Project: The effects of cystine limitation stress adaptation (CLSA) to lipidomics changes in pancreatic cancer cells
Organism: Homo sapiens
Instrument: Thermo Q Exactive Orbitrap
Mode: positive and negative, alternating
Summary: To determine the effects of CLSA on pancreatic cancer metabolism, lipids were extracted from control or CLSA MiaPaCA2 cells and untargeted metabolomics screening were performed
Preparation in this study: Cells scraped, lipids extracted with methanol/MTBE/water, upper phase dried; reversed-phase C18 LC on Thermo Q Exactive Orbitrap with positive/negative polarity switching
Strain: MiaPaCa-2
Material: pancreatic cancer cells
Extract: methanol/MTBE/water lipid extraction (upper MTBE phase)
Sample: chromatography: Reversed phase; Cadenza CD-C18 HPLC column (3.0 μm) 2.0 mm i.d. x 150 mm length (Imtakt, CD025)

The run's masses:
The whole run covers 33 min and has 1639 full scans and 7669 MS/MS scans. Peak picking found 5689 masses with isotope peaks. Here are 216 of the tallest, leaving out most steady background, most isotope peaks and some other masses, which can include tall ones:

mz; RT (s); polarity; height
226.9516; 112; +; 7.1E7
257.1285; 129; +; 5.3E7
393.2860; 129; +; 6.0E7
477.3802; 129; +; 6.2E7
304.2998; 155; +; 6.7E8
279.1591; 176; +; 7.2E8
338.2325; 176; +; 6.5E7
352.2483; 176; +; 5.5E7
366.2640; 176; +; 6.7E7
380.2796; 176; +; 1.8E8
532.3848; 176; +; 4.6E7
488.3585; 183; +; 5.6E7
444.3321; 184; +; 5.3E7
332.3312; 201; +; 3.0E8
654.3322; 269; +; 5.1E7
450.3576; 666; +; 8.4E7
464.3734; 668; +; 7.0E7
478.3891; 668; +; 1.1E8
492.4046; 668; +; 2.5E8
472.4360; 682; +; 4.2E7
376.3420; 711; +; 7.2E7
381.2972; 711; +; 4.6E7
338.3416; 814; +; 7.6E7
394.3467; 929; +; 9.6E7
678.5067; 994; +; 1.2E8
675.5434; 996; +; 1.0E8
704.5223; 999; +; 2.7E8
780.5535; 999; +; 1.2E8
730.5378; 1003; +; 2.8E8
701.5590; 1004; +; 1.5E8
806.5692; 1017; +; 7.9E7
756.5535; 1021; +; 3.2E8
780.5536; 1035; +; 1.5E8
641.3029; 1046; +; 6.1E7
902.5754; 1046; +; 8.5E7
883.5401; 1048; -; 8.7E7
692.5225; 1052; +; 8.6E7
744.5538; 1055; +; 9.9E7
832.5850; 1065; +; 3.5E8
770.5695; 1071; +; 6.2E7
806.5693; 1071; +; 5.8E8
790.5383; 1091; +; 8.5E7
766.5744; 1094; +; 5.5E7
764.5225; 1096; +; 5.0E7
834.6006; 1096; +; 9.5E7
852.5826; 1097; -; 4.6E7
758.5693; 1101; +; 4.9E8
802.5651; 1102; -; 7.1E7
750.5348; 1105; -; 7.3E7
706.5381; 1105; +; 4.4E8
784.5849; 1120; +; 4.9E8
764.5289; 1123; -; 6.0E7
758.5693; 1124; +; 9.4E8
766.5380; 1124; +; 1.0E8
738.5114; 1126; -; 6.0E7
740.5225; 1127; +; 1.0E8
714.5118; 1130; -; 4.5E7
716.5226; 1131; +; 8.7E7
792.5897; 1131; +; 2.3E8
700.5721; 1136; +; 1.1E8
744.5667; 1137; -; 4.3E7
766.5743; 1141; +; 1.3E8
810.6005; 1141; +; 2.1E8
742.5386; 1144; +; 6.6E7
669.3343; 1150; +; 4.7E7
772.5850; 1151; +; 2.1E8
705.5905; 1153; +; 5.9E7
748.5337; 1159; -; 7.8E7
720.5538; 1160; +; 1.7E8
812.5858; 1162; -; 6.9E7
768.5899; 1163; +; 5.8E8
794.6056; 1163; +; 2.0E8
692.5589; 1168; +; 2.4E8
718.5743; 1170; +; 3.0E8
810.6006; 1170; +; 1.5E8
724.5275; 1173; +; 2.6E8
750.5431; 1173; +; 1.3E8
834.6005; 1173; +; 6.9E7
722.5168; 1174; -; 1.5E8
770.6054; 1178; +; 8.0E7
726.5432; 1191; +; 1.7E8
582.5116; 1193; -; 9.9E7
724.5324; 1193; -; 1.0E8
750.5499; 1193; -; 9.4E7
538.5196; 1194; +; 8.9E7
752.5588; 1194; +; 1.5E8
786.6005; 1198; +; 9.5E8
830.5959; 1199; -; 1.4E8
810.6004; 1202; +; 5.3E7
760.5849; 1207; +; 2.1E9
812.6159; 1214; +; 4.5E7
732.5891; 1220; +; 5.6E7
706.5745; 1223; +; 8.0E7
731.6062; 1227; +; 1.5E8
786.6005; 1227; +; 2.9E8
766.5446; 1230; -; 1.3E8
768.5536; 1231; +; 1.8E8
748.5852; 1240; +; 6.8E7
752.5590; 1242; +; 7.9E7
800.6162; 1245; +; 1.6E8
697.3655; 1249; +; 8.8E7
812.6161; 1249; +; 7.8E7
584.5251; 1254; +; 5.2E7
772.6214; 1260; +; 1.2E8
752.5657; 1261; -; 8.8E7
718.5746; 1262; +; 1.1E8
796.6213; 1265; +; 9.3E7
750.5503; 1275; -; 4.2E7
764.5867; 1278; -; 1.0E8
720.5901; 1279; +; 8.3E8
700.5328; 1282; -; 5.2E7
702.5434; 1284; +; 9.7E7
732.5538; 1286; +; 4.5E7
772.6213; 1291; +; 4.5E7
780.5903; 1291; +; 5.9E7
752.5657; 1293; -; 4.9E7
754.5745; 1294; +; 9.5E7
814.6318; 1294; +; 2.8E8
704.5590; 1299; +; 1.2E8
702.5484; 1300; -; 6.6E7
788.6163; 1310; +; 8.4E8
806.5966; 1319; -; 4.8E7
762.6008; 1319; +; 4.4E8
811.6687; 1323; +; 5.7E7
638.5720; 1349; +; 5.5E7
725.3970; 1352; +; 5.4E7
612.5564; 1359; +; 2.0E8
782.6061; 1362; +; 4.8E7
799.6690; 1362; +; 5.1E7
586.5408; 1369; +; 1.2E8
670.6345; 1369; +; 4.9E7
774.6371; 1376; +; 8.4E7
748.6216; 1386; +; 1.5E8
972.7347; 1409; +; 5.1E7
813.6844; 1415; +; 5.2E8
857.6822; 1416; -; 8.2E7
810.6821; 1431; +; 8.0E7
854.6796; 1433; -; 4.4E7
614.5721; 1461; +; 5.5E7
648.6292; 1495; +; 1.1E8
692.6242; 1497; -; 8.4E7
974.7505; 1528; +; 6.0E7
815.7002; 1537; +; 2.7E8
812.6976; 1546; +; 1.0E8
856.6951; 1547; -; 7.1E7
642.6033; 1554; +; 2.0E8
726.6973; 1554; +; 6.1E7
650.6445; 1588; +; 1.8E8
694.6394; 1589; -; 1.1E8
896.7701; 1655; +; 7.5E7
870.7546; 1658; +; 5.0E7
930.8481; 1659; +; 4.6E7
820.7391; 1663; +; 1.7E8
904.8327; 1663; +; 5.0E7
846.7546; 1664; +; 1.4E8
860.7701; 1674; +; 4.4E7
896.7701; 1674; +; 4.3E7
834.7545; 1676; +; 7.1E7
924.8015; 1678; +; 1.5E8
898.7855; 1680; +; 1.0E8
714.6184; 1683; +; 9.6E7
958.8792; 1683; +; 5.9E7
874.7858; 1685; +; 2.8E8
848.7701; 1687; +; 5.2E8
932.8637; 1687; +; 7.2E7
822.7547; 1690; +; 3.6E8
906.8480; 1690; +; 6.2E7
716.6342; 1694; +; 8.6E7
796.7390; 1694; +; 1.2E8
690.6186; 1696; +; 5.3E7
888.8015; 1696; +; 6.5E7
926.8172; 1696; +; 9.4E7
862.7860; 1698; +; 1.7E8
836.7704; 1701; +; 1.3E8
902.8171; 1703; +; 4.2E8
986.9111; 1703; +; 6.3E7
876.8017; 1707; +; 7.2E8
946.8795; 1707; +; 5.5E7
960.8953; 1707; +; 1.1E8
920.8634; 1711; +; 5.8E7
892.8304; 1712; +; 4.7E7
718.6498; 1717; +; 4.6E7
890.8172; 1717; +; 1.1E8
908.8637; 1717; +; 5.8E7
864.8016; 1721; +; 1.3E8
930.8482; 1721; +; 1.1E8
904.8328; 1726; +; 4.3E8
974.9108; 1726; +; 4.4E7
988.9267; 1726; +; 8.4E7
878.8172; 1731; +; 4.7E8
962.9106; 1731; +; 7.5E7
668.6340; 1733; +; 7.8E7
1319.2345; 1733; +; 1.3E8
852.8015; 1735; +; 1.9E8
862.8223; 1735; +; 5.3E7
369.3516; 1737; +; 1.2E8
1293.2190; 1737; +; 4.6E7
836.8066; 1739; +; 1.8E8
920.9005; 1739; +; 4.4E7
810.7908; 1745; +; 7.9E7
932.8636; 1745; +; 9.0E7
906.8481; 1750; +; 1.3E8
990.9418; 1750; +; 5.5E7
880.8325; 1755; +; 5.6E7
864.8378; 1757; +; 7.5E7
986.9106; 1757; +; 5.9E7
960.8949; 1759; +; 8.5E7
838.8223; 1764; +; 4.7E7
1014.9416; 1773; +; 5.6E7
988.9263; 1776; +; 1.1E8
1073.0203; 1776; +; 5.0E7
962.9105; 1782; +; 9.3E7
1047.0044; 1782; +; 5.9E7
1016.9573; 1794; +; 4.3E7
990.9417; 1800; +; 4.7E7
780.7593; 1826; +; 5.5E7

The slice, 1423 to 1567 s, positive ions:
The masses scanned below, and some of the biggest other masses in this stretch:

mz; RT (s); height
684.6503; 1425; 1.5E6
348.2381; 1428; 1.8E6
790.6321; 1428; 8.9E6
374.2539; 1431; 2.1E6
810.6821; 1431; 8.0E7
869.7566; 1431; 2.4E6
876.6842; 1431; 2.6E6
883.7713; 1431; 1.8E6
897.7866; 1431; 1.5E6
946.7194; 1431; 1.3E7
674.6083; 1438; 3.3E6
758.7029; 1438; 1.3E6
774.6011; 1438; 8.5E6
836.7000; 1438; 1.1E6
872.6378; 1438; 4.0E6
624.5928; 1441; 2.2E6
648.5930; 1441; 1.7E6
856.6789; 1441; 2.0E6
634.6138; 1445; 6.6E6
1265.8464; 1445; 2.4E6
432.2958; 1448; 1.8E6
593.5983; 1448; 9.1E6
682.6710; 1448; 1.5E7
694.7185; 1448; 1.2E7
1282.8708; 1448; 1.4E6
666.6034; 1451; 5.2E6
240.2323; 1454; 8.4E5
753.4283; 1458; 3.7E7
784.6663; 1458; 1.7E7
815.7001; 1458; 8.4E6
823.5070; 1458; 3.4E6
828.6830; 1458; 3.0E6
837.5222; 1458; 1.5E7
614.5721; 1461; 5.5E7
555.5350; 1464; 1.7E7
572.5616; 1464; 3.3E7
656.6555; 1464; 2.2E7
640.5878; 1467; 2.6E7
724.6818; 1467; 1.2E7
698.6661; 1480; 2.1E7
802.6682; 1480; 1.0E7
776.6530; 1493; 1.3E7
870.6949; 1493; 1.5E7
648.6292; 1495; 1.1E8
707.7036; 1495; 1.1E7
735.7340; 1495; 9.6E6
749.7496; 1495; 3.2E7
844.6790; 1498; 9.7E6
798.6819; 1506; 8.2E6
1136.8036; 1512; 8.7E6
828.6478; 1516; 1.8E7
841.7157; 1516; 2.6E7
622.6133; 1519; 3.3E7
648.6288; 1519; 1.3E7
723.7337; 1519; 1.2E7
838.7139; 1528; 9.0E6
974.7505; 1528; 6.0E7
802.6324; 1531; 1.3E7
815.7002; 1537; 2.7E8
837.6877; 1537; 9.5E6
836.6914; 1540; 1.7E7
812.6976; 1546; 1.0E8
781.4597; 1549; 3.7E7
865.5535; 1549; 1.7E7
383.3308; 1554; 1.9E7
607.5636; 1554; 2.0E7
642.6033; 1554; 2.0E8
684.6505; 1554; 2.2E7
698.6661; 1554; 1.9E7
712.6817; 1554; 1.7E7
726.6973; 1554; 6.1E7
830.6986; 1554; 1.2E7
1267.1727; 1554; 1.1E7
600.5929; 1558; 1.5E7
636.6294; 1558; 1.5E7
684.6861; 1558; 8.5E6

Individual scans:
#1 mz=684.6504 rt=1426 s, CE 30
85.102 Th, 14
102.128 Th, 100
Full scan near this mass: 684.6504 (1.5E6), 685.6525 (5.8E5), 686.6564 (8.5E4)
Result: Best ion formula, uncertain: C42H86NO5+.
Peaks: m/z 85.102 C6H13+

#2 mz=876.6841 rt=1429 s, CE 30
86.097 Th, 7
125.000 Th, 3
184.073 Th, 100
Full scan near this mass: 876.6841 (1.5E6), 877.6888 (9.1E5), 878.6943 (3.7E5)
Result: ether phosphatidylcholine; PC O-44:6; C52H94NO7P; [M+H]+.
Peaks: m/z 184.073 C5H15NO4P+ | m/z 86.097 C5H12N+

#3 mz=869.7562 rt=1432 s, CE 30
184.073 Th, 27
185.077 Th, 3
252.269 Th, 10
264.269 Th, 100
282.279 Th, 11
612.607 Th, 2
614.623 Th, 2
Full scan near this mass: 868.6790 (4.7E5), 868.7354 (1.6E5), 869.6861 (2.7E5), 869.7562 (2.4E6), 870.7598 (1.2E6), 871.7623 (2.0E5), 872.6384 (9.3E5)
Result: Best ion formula, uncertain: C54H102NaO6+. This spectrum alone may not be enough to confirm it. Some main peaks are unassigned, so the spectrum may be mixed.

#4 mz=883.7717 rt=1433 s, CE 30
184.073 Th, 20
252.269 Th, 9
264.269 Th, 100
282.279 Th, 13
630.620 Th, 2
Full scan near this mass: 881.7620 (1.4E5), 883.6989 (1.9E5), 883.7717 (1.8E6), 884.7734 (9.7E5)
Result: Likely formula C52H99NO8 ([M+NH4]+, ion C52H103N2O8+).
Peaks: m/z 282.279 C18H36NO+ | m/z 264.269 C18H34N+ | m/z 252.269 C17H34N+

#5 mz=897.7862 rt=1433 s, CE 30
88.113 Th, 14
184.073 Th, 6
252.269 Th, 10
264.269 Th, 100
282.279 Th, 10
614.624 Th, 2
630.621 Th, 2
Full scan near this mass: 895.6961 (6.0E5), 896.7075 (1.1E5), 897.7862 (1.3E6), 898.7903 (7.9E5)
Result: Likely formula C53H101NO8 ([M+NH4]+, ion C53H105N2O8+).
Peaks: m/z 282.279 C18H36NO+ | m/z 264.269 C18H34N+ | m/z 252.269 C17H34N+ | m/z 88.113 C5H14N+

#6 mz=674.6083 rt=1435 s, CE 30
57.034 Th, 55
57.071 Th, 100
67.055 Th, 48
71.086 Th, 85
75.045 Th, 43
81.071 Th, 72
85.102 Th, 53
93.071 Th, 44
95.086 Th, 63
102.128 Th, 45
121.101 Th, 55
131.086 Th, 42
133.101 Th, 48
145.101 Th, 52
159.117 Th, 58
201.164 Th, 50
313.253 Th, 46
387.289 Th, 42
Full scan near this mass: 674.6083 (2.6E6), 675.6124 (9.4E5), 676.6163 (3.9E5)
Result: The ion is C43H80NO4+. Likely class: Glycerolipids.
Peaks: m/z 313.253 C22H33O+ | m/z 201.164 C15H21+ | m/z 159.117 C12H15+ | m/z 145.101 C11H13+ | m/z 133.101 C10H13+ | m/z 131.086 C10H11+ | m/z 121.101 C9H13+ | m/z 95.086 C7H11+ | m/z 93.071 C7H9+ | m/z 85.102 C6H13+ | m/z 81.071 C6H9+ | m/z 75.045 C3H7O2+ | m/z 71.086 C5H11+ | m/z 67.055 C5H7+ | m/z 57.071 C4H9+ | m/z 57.034 C3H5O+

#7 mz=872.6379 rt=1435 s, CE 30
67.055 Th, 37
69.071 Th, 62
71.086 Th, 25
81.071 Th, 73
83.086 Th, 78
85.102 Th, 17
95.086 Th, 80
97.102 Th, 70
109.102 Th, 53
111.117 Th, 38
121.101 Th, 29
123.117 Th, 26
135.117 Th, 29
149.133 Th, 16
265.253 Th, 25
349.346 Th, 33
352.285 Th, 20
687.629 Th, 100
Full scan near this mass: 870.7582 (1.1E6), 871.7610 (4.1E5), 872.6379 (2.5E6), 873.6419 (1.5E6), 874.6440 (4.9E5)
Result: phosphatidylserine; PS 42:2; C48H90NO10P; [M+H]+.
Peaks: m/z 687.629 C45H83O4+ (C3H8NO6P lost) | m/z 352.285 C21H38NO3+ | m/z 349.346 C24H45O+ | m/z 265.253 C18H33O+ | m/z 149.133 C11H17+ | m/z 135.117 C10H15+ | m/z 123.117 C9H15+ | m/z 121.101 C9H13+ | m/z 111.117 C8H15+ | m/z 109.102 C8H13+ | m/z 97.102 C7H13+ | m/z 95.086 C7H11+ | m/z 85.102 C6H13+ | m/z 83.086 C6H11+ | m/z 81.071 C6H9+ | m/z 71.086 C5H11+ | m/z 69.071 C5H9+ | m/z 67.055 C5H7+

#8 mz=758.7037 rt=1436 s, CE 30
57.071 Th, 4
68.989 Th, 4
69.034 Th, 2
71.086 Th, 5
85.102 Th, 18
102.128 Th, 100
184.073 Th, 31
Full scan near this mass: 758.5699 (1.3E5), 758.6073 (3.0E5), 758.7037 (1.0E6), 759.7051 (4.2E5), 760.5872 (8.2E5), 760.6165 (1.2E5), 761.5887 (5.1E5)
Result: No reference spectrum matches. No confident formula. By mass alone: 102.128 C6H16N+, 85.102 C6H13+.

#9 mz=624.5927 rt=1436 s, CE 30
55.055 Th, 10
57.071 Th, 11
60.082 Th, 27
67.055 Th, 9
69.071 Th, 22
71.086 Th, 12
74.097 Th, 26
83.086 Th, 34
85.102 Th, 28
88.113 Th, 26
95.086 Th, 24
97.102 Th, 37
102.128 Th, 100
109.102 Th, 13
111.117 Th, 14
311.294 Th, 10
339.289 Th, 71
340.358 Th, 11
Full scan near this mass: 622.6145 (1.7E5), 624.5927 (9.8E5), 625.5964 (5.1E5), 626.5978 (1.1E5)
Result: The ion is C39H78NO4+. Likely class: Glycerolipids.
Peaks: m/z 340.358 C22H46NO+ | m/z 339.289 C21H39O3+ | m/z 311.294 C20H39O2+ | m/z 111.117 C8H15+ | m/z 109.102 C8H13+ | m/z 97.102 C7H13+ | m/z 95.086 C7H11+ | m/z 85.102 C6H13+ | m/z 83.086 C6H11+ | m/z 71.086 C5H11+ | m/z 69.071 C5H9+ | m/z 67.055 C5H7+ | m/z 57.071 C4H9+ | m/z 55.055 C4H7+

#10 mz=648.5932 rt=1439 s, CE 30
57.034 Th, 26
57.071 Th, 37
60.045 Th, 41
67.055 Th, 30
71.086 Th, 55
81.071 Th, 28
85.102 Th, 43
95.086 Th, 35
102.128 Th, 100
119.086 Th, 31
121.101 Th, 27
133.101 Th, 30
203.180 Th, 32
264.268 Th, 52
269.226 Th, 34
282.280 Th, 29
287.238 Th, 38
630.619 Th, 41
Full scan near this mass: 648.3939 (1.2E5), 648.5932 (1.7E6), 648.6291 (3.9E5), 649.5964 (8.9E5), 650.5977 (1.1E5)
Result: The ion is best explained as C41H78NO4+.
Peaks: m/z 287.238 C20H31O+ | m/z 282.280 C18H36NO+ | m/z 269.226 C20H29+ | m/z 264.268 C18H34N+ | m/z 203.180 C15H23+ | m/z 133.101 C10H13+ | m/z 121.101 C9H13+ | m/z 119.086 C9H11+ | m/z 95.086 C7H11+ | m/z 85.102 C6H13+ | m/z 81.071 C6H9+ | m/z 71.086 C5H11+ | m/z 67.055 C5H7+ | m/z 57.071 C4H9+ | m/z 57.034 C3H5O+

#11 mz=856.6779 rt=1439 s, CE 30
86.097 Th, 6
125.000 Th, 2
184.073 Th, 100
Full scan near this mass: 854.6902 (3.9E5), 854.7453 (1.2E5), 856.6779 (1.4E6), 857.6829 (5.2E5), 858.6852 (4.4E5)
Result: The ion is C49H95NO8P+. Likely class: Glycerophospholipids.
Peaks: m/z 184.073 C5H15NO4P+ | m/z 86.097 C5H12N+

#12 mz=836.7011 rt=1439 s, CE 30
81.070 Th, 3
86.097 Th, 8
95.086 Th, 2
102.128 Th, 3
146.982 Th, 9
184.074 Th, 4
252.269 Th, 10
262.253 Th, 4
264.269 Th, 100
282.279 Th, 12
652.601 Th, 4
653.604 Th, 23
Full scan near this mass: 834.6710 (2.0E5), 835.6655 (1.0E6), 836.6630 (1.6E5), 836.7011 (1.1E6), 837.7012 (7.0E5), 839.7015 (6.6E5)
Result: Lipid: HexCer 18:1;O2/26:2 (C50H93NO8, [M+H]+).
Peaks: m/z 282.279 C18H36NO+ | m/z 264.269 C18H34N+ | m/z 262.253 C18H32N+ | m/z 252.269 C17H34N+

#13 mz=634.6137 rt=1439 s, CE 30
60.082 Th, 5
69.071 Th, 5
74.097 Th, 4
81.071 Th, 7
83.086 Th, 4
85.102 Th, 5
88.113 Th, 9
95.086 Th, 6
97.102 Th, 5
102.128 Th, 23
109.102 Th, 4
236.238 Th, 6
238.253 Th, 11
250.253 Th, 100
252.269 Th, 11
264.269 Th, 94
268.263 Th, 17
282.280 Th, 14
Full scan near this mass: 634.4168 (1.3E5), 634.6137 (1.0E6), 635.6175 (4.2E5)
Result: ceramide; Cer 41:2;O2; C41H79NO3; [M+H]+.
Peaks: m/z 282.280 C18H36NO+ | m/z 268.263 C17H34NO+ | m/z 264.269 C18H34N+ | m/z 252.269 C17H34N+ | m/z 250.253 C17H32N+ | m/z 238.253 C16H32N+ | m/z 236.238 C16H30N+ | m/z 109.102 C8H13+ | m/z 102.128 C6H16N+ | m/z 97.102 C7H13+ | m/z 95.086 C7H11+ | m/z 88.113 C5H14N+ | m/z 85.102 C6H13+ | m/z 81.071 C6H9+ | m/z 74.097 C4H12N+ | m/z 69.071 C5H9+

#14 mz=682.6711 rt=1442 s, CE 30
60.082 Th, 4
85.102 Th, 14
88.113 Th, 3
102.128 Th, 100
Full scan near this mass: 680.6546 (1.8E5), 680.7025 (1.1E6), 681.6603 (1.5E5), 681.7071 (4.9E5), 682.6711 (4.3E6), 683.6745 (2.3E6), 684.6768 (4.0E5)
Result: Best ion formula, uncertain: C43H88NO4+.
Peaks: m/z 85.102 C6H13+

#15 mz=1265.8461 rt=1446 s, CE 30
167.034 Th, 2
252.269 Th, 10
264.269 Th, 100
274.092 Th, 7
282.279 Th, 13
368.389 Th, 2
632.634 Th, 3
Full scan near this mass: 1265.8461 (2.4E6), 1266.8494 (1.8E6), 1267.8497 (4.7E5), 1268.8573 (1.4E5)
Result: [M+H]+ of C65H120N2O21; a weak lead is GM3 d18:1/24:0, CCCCCCCCCCCCCC=CC(O)C(COC1OC(CO)C(OC2OC(CO)C(O)C(OC3(C(=O)O)CC(O)C(NC(C)=O)C(C(O)C(O)CO)O3)C2O)C(O)C1O)NC(=O)CCCCCCCCCCCCCCCCCCCCCCC or something close to it. Likely class: Sphingolipids.
Peaks: m/z 282.279 C18H36NO+ | m/z 274.092 C11H16NO7+ | m/z 264.269 C18H34N+ | m/z 252.269 C17H34N+

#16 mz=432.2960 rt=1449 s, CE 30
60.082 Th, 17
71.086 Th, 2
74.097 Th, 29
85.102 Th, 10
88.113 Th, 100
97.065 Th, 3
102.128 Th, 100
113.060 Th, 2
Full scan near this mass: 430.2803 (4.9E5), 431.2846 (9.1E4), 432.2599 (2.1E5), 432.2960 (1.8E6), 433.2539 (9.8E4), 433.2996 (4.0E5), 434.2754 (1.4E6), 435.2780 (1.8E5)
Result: Best ion formula, uncertain: C22H42NO7+.
Peaks: m/z 85.102 C6H13+

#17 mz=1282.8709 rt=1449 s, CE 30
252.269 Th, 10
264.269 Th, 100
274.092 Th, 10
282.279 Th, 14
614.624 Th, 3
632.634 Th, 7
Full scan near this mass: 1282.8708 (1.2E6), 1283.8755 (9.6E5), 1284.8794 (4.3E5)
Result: Elutes with scan 15, and the two masses fit one molecule, C65H120N2O21, as [M+H]+ there and [M+NH4]+ here. [M+NH4]+ of C65H120N2O21; a weak lead is GM3 d18:1/24:0, CCCCCCCCCCCCCC=CC(O)C(COC1OC(CO)C(OC2OC(CO)C(O)C(OC3(C(=O)O)CC(O)C(NC(C)=O)C(C(O)C(O)CO)O3)C2O)C(O)C1O)NC(=O)CCCCCCCCCCCCCCCCCCCCCCC or something close to it. Likely class: Sphingolipids.
Structure candidates for C65H120N2O21 [M+NH4]+, most likely first: 19% GM3 d18:1/24:0, CCCCCCCCCCCCCC=CC(O)C(COC1OC(CO)C(OC2OC(CO)C(O)C(OC3(C(=O)O)CC(O)C(NC(C)=O)C(C(O)C(O)CO)O3)C2O)C(O)C1O)NC(=O)CCCCCCCCCCCCCCCCCCCCCCC | 81% none of these
Peaks: m/z 282.279 C18H36NO+ | m/z 274.092 C11H16NO7+ | m/z 264.269 C18H34N+ | m/z 252.269 C17H34N+

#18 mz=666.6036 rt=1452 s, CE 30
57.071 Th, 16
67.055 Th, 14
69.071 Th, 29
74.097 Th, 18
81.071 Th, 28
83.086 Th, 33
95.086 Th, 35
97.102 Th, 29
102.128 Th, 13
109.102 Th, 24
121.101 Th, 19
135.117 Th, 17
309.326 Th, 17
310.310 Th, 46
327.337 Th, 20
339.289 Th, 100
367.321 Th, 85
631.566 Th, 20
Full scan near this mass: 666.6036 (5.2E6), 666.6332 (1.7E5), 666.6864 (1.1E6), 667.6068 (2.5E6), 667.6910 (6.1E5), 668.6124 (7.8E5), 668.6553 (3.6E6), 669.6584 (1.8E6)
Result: The ion is C41H80NO5+. Likely class: Glycerolipids.
Peaks: m/z 631.566 C41H75O4+ (H2O + NH3 lost) | m/z 367.321 C23H43O3+ | m/z 339.289 C21H39O3+ | m/z 310.310 C20H40NO+ | m/z 135.117 C10H15+ | m/z 121.101 C9H13+ | m/z 109.102 C8H13+ | m/z 97.102 C7H13+ | m/z 95.086 C7H11+ | m/z 83.086 C6H11+ | m/z 81.071 C6H9+ | m/z 69.071 C5H9+ | m/z 67.055 C5H7+ | m/z 57.071 C4H9+

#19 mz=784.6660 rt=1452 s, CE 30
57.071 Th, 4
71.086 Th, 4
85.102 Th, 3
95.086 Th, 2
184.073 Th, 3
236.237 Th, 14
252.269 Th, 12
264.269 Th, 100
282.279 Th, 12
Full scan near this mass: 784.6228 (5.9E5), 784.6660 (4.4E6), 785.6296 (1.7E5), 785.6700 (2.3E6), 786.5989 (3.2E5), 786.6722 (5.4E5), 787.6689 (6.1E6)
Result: HexCer 18:1;O2/22:0, C46H89NO8, [M+H]+; hexosylceramide by its class-specific fragments. Double-bond positions are not determined.
Peaks: m/z 282.279 C18H36NO+ | m/z 264.269 C18H34N+ | m/z 252.269 C17H34N+ | m/z 236.237 C16H30N+

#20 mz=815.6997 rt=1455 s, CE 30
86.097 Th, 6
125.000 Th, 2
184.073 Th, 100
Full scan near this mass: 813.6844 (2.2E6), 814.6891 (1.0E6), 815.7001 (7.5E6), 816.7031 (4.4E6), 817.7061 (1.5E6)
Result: [M+H]+ of SM 42:1;O2, C47H95N2O6P (rule-based lipid annotation).
Peaks: m/z 184.073 C5H15NO4P+ | m/z 86.097 C5H12N+

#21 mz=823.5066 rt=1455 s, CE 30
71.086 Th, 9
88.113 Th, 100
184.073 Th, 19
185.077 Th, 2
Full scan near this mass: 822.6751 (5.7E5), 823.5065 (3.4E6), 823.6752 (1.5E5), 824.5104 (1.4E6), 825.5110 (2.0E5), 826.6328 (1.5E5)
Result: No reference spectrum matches. No confident formula. By mass alone: 88.113 C5H14N+, 71.086 C5H11+.

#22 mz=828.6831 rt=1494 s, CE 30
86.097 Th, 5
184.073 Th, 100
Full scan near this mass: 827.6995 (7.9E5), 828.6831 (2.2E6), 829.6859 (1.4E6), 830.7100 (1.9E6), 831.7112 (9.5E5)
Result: [M+H]+ of PC O-40:2, C48H94NO7P (rule-based lipid annotation).
Peaks: m/z 184.073 C5H15NO4P+ | m/z 86.097 C5H12N+

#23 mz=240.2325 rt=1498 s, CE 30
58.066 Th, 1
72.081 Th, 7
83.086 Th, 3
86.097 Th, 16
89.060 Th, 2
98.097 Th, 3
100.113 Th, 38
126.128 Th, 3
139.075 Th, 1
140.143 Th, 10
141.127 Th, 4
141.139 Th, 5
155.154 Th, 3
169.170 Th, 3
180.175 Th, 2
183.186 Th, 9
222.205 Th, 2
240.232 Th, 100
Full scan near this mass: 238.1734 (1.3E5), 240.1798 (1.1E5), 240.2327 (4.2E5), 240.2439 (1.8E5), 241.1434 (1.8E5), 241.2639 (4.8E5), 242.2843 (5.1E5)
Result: Likely formula C15H29NO ([M+H]+, ion C15H30NO+).
Peaks: m/z 240.232 precursor | m/z 180.175 C12H22N+ (C3H8O lost) | m/z 141.127 C9H17O+ (C6H13N lost) | m/z 140.143 C9H18N+ (C6H12O lost) | m/z 126.128 C8H16N+ (C7H14O lost) | m/z 100.113 C6H14N+ (C9H16O lost) | m/z 98.097 C6H12N+ (C9H18O lost) | m/z 86.097 C5H12N+ (C10H18O lost) | m/z 83.086 C6H11+ (C9H19NO lost) | m/z 72.081 C4H10N+ (C11H20O lost)

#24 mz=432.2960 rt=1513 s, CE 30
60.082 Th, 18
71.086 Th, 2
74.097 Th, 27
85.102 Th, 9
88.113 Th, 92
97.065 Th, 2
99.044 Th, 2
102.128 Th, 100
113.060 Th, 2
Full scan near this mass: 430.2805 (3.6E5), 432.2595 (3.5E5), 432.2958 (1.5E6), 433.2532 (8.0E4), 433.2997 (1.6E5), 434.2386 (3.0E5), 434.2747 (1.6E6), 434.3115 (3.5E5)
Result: Best ion formula, uncertain: C22H42NO7+.
Peaks: m/z 85.102 C6H13+

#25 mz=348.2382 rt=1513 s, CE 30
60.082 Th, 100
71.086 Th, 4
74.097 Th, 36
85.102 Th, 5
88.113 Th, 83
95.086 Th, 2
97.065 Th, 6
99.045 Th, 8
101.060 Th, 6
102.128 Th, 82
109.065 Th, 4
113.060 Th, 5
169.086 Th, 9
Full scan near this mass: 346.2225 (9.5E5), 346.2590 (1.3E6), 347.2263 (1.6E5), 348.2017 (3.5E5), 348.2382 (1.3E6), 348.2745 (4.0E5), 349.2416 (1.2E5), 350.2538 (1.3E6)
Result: Best ion formula, uncertain: C17H34NO6+.
Peaks: m/z 169.086 C9H13O3+ | m/z 113.060 C6H9O2+ | m/z 101.060 C5H9O2+ | m/z 99.045 C5H7O2+ | m/z 97.065 C6H9O+ | m/z 85.102 C6H13+ | m/z 71.086 C5H11+

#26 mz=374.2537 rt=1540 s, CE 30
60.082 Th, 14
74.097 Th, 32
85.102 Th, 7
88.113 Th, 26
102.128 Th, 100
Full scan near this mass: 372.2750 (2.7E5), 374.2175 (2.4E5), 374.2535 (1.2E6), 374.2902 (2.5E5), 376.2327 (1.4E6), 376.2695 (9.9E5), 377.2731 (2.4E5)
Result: Best ion formula, uncertain: C19H36NO6+.
Peaks: m/z 102.128 C6H16N+ | m/z 88.113 C5H14N+ | m/z 85.102 C6H13+ | m/z 74.097 C4H12N+ | m/z 60.082 C3H10N+

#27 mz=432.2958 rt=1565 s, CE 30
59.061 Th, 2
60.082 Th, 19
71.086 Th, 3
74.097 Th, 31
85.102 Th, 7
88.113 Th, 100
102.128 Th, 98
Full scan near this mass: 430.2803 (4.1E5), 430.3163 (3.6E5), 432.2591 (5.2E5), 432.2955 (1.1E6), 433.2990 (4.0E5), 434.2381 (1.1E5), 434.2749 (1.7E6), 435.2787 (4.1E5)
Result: Best ion formula, uncertain: C22H42NO7+.
Peaks: m/z 85.102 C6H13+

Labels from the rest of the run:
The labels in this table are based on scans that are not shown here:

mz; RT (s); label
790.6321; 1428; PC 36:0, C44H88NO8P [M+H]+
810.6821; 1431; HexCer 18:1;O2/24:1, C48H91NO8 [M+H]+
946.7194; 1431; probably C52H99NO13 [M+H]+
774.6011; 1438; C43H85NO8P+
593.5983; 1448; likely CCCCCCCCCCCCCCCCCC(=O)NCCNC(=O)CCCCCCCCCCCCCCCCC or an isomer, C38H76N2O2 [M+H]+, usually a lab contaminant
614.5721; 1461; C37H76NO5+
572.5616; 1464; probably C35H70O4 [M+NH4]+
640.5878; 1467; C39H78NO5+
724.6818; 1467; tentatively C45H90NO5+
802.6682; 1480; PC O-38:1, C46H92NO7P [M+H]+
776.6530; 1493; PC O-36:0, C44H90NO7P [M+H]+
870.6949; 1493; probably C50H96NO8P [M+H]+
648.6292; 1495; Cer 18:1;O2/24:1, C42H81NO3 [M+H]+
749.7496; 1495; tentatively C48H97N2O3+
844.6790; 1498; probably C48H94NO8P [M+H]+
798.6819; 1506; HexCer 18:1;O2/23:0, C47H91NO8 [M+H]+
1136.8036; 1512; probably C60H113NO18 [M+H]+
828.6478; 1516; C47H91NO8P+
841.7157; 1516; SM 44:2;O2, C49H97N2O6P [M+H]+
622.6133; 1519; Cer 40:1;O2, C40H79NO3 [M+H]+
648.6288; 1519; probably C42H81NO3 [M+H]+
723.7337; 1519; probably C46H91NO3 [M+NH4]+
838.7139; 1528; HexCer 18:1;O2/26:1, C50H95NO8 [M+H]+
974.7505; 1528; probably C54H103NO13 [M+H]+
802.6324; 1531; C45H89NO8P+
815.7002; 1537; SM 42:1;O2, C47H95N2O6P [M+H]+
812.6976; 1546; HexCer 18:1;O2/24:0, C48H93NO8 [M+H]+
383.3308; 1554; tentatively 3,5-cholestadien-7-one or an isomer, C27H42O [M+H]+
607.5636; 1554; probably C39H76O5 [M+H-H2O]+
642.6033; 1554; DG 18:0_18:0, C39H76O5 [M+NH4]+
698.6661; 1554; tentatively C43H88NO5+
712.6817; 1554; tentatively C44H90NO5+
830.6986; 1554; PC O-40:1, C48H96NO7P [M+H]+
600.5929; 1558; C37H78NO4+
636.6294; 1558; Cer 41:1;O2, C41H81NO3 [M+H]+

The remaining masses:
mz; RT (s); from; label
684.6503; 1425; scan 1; tentatively C42H86NO5+
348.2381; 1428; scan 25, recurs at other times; tentatively C17H34NO6+ (perhaps background, or a peak's tail)
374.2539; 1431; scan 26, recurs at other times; tentatively C19H36NO6+ (perhaps background, or a peak's tail)
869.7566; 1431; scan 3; tentatively C54H102NaO6+ (the spectrum may be mixed)
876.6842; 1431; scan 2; PC O-44:6, C52H94NO7P [M+H]+
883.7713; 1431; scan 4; probably C52H99NO8 [M+NH4]+
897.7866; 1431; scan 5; probably C53H101NO8 [M+NH4]+
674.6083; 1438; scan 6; C43H80NO4+
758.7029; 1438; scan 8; unlabelled
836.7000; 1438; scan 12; HexCer 18:1;O2/26:2, C50H93NO8 [M+H]+
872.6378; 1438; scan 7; PS 42:2, C48H90NO10P [M+H]+
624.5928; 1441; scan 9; C39H78NO4+
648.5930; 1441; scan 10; C41H78NO4+
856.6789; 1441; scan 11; C49H95NO8P+
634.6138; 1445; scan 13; Cer 41:2;O2, C41H79NO3 [M+H]+
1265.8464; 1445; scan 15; tentatively GM3 d18:1/24:0 or an isomer, C65H120N2O21 [M+H]+
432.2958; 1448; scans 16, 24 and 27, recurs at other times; tentatively C22H42NO7+ (perhaps background, or a peak's tail)
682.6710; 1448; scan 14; tentatively C43H88NO4+
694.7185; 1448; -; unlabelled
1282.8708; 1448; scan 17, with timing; probably [M+NH4]+ of the molecule that gives 1265.8464 (tentatively GM3 d18:1/24:0 or an isomer)
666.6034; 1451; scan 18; C41H80NO5+
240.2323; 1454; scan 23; probably C15H29NO [M+H]+
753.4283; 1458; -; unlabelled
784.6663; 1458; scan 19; HexCer 18:1;O2/22:0, C46H89NO8 [M+H]+
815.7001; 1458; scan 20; SM 42:1;O2, C47H95N2O6P [M+H]+
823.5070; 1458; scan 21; unlabelled
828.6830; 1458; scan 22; PC O-40:2, C48H94NO7P [M+H]+
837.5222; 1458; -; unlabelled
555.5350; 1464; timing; probably [M+H]+ of the molecule that gives 572.5616 (C35H70O4)
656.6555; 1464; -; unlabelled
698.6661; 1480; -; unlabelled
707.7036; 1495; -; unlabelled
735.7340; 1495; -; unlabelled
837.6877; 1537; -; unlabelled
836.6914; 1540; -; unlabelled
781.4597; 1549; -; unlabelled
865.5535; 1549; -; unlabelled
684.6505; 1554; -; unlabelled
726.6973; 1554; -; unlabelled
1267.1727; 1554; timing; probably [2M+NH4]+ of the molecule that gives 642.6033 (DG 18:0_18:0)
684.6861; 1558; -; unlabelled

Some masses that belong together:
- At 1445 s, 2 masses probably come from one molecule, tentatively GM3 d18:1/24:0 or an isomer (C65H120N2O21): 1265.8464 [M+H]+ and 1282.8708 [M+NH4]+.
- At 1464 s, 2 masses probably come from one molecule, C35H70O4: 572.5616 [M+NH4]+ and 555.5350 [M+H]+.
- At 1554 s, 2 masses probably come from one molecule, DG 18:0_18:0 (C39H76O5): 642.6033 [M+NH4]+ and 1267.1727 [2M+NH4]+.